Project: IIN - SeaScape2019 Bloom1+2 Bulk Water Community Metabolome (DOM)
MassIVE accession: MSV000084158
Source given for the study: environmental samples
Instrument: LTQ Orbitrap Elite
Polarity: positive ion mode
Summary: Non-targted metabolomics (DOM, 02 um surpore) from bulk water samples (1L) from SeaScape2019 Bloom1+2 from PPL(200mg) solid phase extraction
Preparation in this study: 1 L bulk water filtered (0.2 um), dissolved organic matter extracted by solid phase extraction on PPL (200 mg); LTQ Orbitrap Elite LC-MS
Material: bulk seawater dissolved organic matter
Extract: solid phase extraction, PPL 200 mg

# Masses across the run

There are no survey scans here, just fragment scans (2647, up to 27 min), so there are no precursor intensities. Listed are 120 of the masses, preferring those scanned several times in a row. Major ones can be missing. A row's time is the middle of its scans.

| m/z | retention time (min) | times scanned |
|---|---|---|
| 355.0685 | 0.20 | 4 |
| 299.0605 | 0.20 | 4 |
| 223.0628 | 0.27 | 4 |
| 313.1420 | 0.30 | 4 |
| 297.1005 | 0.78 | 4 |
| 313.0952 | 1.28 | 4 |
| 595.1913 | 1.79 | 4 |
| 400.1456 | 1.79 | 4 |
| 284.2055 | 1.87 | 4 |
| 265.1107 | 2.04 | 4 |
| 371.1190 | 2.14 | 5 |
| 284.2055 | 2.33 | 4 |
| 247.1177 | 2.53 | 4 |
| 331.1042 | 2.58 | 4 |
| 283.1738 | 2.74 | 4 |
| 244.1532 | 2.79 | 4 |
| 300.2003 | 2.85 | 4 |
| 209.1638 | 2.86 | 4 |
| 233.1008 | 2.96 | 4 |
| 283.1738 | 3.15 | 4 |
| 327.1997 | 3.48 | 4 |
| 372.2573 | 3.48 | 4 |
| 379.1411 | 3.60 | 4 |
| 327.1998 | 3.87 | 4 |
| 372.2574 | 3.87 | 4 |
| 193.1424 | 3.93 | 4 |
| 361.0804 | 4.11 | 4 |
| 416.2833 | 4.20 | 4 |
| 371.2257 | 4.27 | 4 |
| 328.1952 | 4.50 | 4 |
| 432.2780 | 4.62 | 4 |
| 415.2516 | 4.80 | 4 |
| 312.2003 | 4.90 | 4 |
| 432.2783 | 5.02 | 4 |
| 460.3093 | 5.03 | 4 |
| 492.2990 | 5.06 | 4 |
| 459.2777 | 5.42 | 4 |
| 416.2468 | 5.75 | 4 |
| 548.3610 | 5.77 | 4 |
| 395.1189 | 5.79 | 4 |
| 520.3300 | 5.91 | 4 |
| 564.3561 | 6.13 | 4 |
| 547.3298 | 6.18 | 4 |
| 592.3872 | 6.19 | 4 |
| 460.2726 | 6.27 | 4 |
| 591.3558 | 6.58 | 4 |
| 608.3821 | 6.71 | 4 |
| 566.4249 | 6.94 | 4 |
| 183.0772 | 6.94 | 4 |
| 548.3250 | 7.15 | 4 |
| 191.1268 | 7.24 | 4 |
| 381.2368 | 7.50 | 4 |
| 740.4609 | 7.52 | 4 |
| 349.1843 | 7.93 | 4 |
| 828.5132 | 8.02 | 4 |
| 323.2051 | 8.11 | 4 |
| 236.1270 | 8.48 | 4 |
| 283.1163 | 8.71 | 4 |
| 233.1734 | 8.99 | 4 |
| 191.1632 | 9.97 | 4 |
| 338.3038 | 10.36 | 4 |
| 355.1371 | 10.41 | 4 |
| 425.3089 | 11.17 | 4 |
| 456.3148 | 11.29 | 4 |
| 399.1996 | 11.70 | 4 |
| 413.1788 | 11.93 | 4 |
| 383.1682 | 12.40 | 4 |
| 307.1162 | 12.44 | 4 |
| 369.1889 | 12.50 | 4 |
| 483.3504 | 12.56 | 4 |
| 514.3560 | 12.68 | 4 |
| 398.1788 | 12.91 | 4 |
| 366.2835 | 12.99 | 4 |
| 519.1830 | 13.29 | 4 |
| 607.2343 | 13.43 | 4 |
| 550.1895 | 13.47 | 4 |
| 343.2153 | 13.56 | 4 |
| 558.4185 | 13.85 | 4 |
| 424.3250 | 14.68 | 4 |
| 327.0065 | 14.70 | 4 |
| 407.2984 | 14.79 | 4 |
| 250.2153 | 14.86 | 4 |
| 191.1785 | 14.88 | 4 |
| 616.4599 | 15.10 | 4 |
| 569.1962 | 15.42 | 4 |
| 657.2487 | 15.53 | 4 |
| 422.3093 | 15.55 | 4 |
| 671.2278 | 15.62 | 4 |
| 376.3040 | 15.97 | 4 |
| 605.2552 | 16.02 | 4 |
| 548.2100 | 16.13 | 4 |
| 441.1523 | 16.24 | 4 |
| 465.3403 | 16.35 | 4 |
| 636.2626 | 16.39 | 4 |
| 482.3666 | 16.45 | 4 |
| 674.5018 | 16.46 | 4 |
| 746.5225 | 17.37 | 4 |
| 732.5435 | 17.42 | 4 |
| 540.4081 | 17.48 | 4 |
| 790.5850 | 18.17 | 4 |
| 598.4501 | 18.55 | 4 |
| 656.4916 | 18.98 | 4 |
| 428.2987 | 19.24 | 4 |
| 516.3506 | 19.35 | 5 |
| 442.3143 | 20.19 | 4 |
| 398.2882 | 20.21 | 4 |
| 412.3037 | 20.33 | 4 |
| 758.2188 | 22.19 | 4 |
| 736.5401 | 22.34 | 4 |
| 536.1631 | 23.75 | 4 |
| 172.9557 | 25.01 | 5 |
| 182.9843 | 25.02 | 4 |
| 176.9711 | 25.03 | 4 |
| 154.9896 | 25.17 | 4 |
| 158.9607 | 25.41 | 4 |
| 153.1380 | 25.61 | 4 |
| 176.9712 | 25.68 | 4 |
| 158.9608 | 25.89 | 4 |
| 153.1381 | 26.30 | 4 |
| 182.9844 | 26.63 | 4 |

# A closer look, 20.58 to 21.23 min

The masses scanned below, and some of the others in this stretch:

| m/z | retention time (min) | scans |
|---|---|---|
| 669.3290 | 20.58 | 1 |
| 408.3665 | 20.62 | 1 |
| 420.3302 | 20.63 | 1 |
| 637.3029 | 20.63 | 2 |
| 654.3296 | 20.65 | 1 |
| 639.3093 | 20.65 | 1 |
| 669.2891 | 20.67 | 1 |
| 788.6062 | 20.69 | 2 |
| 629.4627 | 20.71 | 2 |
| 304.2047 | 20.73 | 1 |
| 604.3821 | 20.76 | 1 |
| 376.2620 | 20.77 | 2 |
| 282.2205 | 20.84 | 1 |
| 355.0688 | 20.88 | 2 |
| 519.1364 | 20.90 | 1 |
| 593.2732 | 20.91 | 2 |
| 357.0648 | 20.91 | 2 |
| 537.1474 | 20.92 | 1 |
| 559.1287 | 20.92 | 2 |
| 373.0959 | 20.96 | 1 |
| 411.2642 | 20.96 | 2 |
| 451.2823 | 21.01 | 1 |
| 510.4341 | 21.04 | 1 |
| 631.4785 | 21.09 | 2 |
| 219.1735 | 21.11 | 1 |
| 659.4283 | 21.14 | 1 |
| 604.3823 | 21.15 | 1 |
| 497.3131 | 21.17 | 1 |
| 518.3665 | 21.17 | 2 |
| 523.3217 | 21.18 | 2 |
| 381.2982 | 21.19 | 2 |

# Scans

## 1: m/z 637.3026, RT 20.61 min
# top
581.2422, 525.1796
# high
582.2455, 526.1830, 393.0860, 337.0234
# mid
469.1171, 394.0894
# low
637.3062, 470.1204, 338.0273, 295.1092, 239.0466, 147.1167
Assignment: Mass differences fit C4H8 to 581.2422. Tentative composition C33H51O8P2+.
Candidates for C33H50O8P2 [M+H]+, with the chance of each: CC(C)(C)c1ccc(OP2(=O)OCC3(CO2)COP(=O)(Oc2ccc(C(C)(C)C)cc2C(C)(C)C)OC3)c(C(C)(C)C)c1: 0.47 | other: 0.53

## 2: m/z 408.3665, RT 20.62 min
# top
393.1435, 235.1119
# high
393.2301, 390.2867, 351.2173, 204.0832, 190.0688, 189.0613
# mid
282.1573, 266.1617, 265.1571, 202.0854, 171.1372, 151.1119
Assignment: Fragments with one fitting formula: 171.1372 C10H19O2+. No confident formula. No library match.

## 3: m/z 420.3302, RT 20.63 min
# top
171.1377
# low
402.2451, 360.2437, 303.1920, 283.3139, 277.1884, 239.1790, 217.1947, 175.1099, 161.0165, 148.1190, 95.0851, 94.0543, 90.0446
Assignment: The ion is C22H46NO6+. A better scan would help confirm this.

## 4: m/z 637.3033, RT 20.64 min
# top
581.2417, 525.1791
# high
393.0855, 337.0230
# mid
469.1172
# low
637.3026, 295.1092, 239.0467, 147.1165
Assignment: Mass differences fit C4H8 to 581.2417. [M+H]+ of C33H50O8P2; best candidate, uncertain: CC(C)(C)c1ccc(OP2(=O)OCC3(CO2)COP(=O)(Oc2ccc(C(C)(C)C)cc2C(C)(C)C)OC3)c(C(C)(C)C)c1. Class: Organic phosphoric acids and derivatives.
Candidates for C33H50O8P2 [M+H]+, with the chance of each: CC(C)(C)c1ccc(OP2(=O)OCC3(CO2)COP(=O)(Oc2ccc(C(C)(C)C)cc2C(C)(C)C)OC3)c(C(C)(C)C)c1: 0.65 | other: 0.35

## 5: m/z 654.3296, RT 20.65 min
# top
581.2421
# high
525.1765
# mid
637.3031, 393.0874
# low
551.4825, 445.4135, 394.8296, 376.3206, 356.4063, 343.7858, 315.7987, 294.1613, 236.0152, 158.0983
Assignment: Appears at about the same time as scan 4, and the two masses fit one molecule, C33H50O8P2, as [M+H]+ there and [M+NH4]+ here. That would make the ion C33H54NO8P2+.
Candidates for C33H50O8P2 [M+NH4]+, with the chance of each: CC(C)(C)c1ccc(OP2(=O)OCC3(CO2)COP(=O)(Oc2ccc(C(C)(C)C)cc2C(C)(C)C)OC3)c(C(C)(C)C)c1: 0.32 | other: 0.68

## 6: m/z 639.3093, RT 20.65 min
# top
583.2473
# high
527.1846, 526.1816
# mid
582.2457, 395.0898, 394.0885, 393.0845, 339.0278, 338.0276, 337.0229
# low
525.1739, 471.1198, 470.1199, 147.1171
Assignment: Mass differences fit C4H8 to 583.2473. Tentative composition C33H51O8P2+. What was isolated is the M+2 isotope of that ion.

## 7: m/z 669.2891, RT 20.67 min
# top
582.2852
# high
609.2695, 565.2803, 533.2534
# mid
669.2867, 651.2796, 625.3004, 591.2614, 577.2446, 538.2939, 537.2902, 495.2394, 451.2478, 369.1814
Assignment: Mass differences fit H2O to 651.2796, CO2 to 625.3004, C2H4O2 to 609.2695. Tentative composition C37H41N4O8+.

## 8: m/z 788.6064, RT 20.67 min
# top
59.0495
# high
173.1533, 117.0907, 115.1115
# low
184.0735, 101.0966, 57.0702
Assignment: C40H86NO13+; most likely C40H82O13 as [M+NH4]+. No structure assigned. Class: Organooxygen compounds.
Candidates for C40H82O13 [M+NH4]+, with the chance of each: CCCCOCC(C)OCC(C)OCC(C)OCC(C)OCC(C)OCC(C)OCC(C)OCC(C)OCC(C)OCC(C)OCC(C)OCC(C)O: 0.40 | CCCCOC(C)COC(C)COC(C)COC(C)COC(C)COC(C)COC(C)COC(C)COC(C)COC(C)COC(C)COC(C)CO: 0.26 | other: 0.34

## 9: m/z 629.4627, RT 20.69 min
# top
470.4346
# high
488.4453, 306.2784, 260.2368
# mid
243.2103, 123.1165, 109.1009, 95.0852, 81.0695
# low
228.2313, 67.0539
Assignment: Mass differences fit C2H8NO4P to 488.4453. Likely the lipid PE-Cer 32:3;O2 (C34H65N2O6P, [M+H]+).

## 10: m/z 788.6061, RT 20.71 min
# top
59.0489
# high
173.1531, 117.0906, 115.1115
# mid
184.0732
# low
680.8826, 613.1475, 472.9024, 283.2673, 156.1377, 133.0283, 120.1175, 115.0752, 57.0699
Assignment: C40H86NO13+; most likely C40H82O13 as [M+NH4]+. No structure assigned. Class: Organooxygen compounds.
Candidates for C40H82O13 [M+NH4]+, with the chance of each: CCCCOCC(C)OCC(C)OCC(C)OCC(C)OCC(C)OCC(C)OCC(C)OCC(C)OCC(C)OCC(C)OCC(C)OCC(C)O: 0.40 | CCCCOC(C)COC(C)COC(C)COC(C)COC(C)COC(C)COC(C)COC(C)COC(C)COC(C)COC(C)COC(C)CO: 0.26 | other: 0.34

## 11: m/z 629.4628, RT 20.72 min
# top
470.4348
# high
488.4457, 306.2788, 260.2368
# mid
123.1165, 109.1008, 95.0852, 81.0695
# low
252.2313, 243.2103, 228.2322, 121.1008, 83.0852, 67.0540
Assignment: Mass differences fit C2H8NO4P to 488.4457. Likely the lipid PE-Cer 32:3;O2 (C34H65N2O6P, [M+H]+). A better scan would help confirm this.

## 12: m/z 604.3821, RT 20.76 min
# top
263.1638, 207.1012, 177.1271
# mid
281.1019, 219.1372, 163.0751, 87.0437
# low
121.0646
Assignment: Likely Cc1cc(CCC(=O)OCCOCCOCCOC(=O)CCc2cc(C)c(O)c(C(C)(C)C)c2)cc(C(C)(C)C)c1O (C34H50O8, [M+NH4]+). Class: Benzene and substituted derivatives.
Candidates for C34H50O8 [M+NH4]+, with the chance of each: Cc1cc(CCC(=O)OCCOCCOCCOC(=O)CCc2cc(C)c(O)c(C(C)(C)C)c2)cc(C(C)(C)C)c1O: 0.82 | other: 0.18

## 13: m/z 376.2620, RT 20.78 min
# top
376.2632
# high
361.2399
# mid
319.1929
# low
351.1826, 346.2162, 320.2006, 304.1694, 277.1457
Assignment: The ion is C26H34NO+.

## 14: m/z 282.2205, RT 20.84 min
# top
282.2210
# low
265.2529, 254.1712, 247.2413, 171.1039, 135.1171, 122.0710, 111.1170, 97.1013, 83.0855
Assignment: Tentative composition C20H28N+.

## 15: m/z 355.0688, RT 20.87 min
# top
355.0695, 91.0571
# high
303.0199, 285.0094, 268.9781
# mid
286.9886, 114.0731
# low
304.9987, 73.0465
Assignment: Reads as siloxane background ion. A better scan would help confirm this.

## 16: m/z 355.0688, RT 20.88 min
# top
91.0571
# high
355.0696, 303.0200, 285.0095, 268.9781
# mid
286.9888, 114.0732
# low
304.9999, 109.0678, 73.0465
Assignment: Reads as siloxane background ion. A better scan would help confirm this.

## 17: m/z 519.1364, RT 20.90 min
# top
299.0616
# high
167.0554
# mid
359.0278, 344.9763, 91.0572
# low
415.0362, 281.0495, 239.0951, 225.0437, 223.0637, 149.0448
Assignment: Reads as siloxane background ion.

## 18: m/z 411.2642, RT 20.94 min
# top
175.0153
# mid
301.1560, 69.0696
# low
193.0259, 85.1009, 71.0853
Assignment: Fragments with one fitting formula: 85.1009 C6H13+, 71.0853 C5H11+, 69.0696 C5H9+. Candidate ion formulas, none certain: C23H40O4P+, score 0.34. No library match.

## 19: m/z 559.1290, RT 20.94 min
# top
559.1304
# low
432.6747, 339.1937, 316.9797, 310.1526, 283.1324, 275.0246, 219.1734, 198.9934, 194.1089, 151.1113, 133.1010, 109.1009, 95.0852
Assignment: Fragments with one fitting formula: 151.1113 C10H15O+, 133.1010 C10H13+, 109.1009 C8H13+, 95.0852 C7H11+. No confident formula. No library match.

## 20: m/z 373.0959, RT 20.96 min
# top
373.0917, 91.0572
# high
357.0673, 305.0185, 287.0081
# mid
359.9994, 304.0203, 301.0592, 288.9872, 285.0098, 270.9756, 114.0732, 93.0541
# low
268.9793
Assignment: Fragments with one fitting formula: 93.0541 C3H9O3+. No confident formula. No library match.

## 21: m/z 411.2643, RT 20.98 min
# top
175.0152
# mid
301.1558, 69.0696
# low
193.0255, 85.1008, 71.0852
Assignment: Fragments with one fitting formula: 85.1008 C6H13+, 71.0852 C5H11+, 69.0696 C5H9+. No confident formula. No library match.

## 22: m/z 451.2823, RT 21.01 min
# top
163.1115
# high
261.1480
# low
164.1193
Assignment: Tentative composition C29H39O4+.

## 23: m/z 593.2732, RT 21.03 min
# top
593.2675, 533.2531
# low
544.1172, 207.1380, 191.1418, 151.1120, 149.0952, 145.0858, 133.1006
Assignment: Mass differences fit C2H4O2 to 533.2531. Fragments with one fitting formula: 149.0952 C10H13O+, 145.0858 C7H13O3+. No confident formula. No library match.

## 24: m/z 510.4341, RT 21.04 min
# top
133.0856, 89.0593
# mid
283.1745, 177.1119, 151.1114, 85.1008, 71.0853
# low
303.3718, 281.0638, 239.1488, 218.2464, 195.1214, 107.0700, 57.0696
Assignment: [M+NH4]+ of C27H56O7; a weak lead is CCCCCCCCCCCCCCCOCCOCCOCCOCCOCCOCCO or something close to it. Class: Organooxygen compounds.

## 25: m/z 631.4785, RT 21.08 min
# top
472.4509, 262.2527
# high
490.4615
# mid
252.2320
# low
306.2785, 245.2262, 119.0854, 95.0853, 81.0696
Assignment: Mass differences fit C2H8NO4P to 490.4615. Likely the lipid PE-Cer 32:2;O2 (C34H67N2O6P, [M+H]+).

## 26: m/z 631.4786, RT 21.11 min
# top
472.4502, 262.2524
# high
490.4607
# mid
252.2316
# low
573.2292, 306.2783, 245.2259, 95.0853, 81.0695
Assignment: Mass differences fit C2H8NO4P to 490.4607. Likely the lipid PE-Cer 32:2;O2 (C34H67N2O6P, [M+H]+).

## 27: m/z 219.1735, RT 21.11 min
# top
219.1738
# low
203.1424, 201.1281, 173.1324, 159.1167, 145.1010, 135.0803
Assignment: The ion is C15H23O+.

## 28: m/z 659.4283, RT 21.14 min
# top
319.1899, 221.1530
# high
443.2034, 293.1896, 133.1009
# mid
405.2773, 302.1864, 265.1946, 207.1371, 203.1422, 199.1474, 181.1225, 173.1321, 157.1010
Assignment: Fragments with one fitting formula: 173.1321 C13H17+, 157.1010 C12H13+, 133.1009 C10H13+. No confident formula. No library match.

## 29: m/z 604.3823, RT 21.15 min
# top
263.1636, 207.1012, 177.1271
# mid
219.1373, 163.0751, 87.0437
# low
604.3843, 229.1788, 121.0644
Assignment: Likely Cc1cc(CCC(=O)OCCOCCOCCOC(=O)CCc2cc(C)c(O)c(C(C)(C)C)c2)cc(C(C)(C)C)c1O (C34H50O8, [M+NH4]+). Class: Benzene and substituted derivatives.
Candidates for C34H50O8 [M+NH4]+, with the chance of each: Cc1cc(CCC(=O)OCCOCCOCCOC(=O)CCc2cc(C)c(O)c(C(C)(C)C)c2)cc(C(C)(C)C)c1O: 0.84 | other: 0.16

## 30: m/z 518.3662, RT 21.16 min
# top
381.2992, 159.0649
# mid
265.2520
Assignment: The ion is C27H52NO8+.

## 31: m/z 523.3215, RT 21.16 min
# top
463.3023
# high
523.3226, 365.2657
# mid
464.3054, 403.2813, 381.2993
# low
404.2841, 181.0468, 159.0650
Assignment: Mass differences fit C2H4O2 to 463.3023. [M+Na]+ of C27H48O8; a weak lead is 2,3-diacetyloxypropyl 12-acetyloxyoctadecanoate, CCCCCCC(CCCCCCCCCCC(=O)OCC(COC(C)=O)OC(C)=O)OC(C)=O or something close to it.
Candidates for C27H48O8 [M+Na]+, with the chance of each: 2,3-diacetyloxypropyl 12-acetyloxyoctadecanoate, CCCCCCC(CCCCCCCCCCC(=O)OCC(COC(C)=O)OC(C)=O)OC(C)=O: 0.37 | 1,3-diacetyloxypropan-2-yl 12-acetyloxyoctadecanoate, CCCCCCC(CCCCCCCCCCC(=O)OC(COC(C)=O)COC(C)=O)OC(C)=O: 0.07 | CCCCCCCC(CCCCCCCCCC(=O)OCC(COC(C)=O)OC(C)=O)OC(C)=O: 0.06 | 2,3-diacetyloxypropyl 3-acetyloxyoctadecanoate, CCCCCCCCCCCCCCCC(CC(=O)OCC(COC(C)=O)OC(C)=O)OC(C)=O: 0.03 | other: 0.47

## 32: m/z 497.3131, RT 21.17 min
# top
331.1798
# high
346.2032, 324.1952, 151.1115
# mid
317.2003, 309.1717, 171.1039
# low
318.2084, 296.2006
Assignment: Fragments with one fitting formula: 151.1115 C10H15O+. Candidate ion formulas, none certain: C33H41N2O2+, score 0.31. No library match.

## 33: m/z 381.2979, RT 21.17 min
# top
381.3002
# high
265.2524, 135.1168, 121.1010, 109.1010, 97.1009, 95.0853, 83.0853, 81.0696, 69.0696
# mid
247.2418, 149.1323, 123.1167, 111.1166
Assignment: The ion is C23H41O4+. Class: Glycerolipids.

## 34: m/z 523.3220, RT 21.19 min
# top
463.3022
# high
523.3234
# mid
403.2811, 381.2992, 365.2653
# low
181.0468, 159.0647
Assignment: Mass differences fit C2H4O2 to 463.3022. C27H48NaO8+; most likely C27H48O8 as [M+Na]+. No structure assigned.

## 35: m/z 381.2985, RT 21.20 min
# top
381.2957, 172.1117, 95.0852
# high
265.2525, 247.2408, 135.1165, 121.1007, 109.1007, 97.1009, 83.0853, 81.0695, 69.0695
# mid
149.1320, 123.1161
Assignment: Fragments with one fitting formula: 172.1117 C12H14N+, 135.1165 C10H15+, 109.1007 C8H13+, 97.1009 C7H13+, 95.0852 C7H11+. No confident formula. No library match.

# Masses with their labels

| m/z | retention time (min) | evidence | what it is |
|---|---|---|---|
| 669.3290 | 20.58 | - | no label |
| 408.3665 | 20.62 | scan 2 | no label |
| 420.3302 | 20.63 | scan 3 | probably C22H46NO6+ |
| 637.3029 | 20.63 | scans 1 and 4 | tentatively CC(C)(C)c1ccc(OP2(=O)OCC3(CO2)COP(=O)(Oc2ccc(C(C)(C)C)cc2C(C)(C)C)OC3)c(C(C)(C)C)c1, C33H50O8P2 [M+H]+, usually a lab contaminant |
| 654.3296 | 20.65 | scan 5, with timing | probably [M+NH4]+ of the molecule that gives 637.3029 (C33H50O8P2), usually a lab contaminant |
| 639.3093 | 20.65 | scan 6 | perhaps an isotope peak of C33H51O8P2+ |
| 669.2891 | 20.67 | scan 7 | tentatively C37H41N4O8+ |
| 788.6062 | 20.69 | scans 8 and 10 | probably C40H82O13 [M+NH4]+ |
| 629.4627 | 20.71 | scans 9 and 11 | likely PE-Cer 32:3;O2, C34H65N2O6P [M+H]+ |
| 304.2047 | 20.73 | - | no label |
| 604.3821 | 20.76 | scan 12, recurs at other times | likely Cc1cc(CCC(=O)OCCOCCOCCOC(=O)CCc2cc(C)c(O)c(C(C)(C)C)c2)cc(C(C)(C)C)c1O, C34H50O8 [M+NH4]+, usually a lab contaminant (perhaps background, or a peak's tail) |
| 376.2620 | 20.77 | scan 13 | C26H34NO+ |
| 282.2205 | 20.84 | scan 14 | tentatively C20H28N+ |
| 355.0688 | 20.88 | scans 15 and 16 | probably a siloxane background ion |
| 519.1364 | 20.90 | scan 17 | probably a siloxane background ion |
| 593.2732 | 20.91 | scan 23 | no label |
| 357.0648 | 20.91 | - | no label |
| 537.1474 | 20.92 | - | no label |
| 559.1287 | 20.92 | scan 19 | no label |
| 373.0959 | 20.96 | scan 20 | no label |
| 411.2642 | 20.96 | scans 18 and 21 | no label |
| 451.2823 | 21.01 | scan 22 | tentatively C29H39O4+ |
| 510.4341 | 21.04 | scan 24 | tentatively CCCCCCCCCCCCCCCOCCOCCOCCOCCOCCOCCO or an isomer, C27H56O7 [M+NH4]+, usually a lab contaminant |
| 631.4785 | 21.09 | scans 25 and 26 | likely PE-Cer 32:2;O2, C34H67N2O6P [M+H]+ |
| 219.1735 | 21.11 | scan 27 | C15H23O+ |
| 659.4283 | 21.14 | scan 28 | no label |
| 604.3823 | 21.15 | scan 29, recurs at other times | likely Cc1cc(CCC(=O)OCCOCCOCCOC(=O)CCc2cc(C)c(O)c(C(C)(C)C)c2)cc(C(C)(C)C)c1O, C34H50O8 [M+NH4]+, usually a lab contaminant (perhaps background, or a peak's tail) |
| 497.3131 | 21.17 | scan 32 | no label |
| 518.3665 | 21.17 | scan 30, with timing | probably [M+NH4]+ of the molecule that gives 523.3217 (C27H48O8) |
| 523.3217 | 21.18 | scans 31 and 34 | tentatively 2,3-diacetyloxypropyl 12-acetyloxyoctadecanoate or an isomer, C27H48O8 [M+Na]+ |
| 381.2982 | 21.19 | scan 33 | C23H41O4+ |

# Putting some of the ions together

- At 20.63 min, 2 masses probably come from one molecule, tentatively CC(C)(C)c1ccc(OP2(=O)OCC3(CO2)COP(=O)(Oc2ccc(C(C)(C)C)cc2C(C)(C)C)OC3)c(C(C)(C)C)c1 (C33H50O8P2), usually a lab contaminant: 637.3029 [M+H]+ and 654.3296 [M+NH4]+.
- At 21.18 min, 2 masses probably come from one molecule, tentatively 2,3-diacetyloxypropyl 12-acetyloxyoctadecanoate or an isomer (C27H48O8): 523.3217 [M+Na]+ and 518.3665 [M+NH4]+.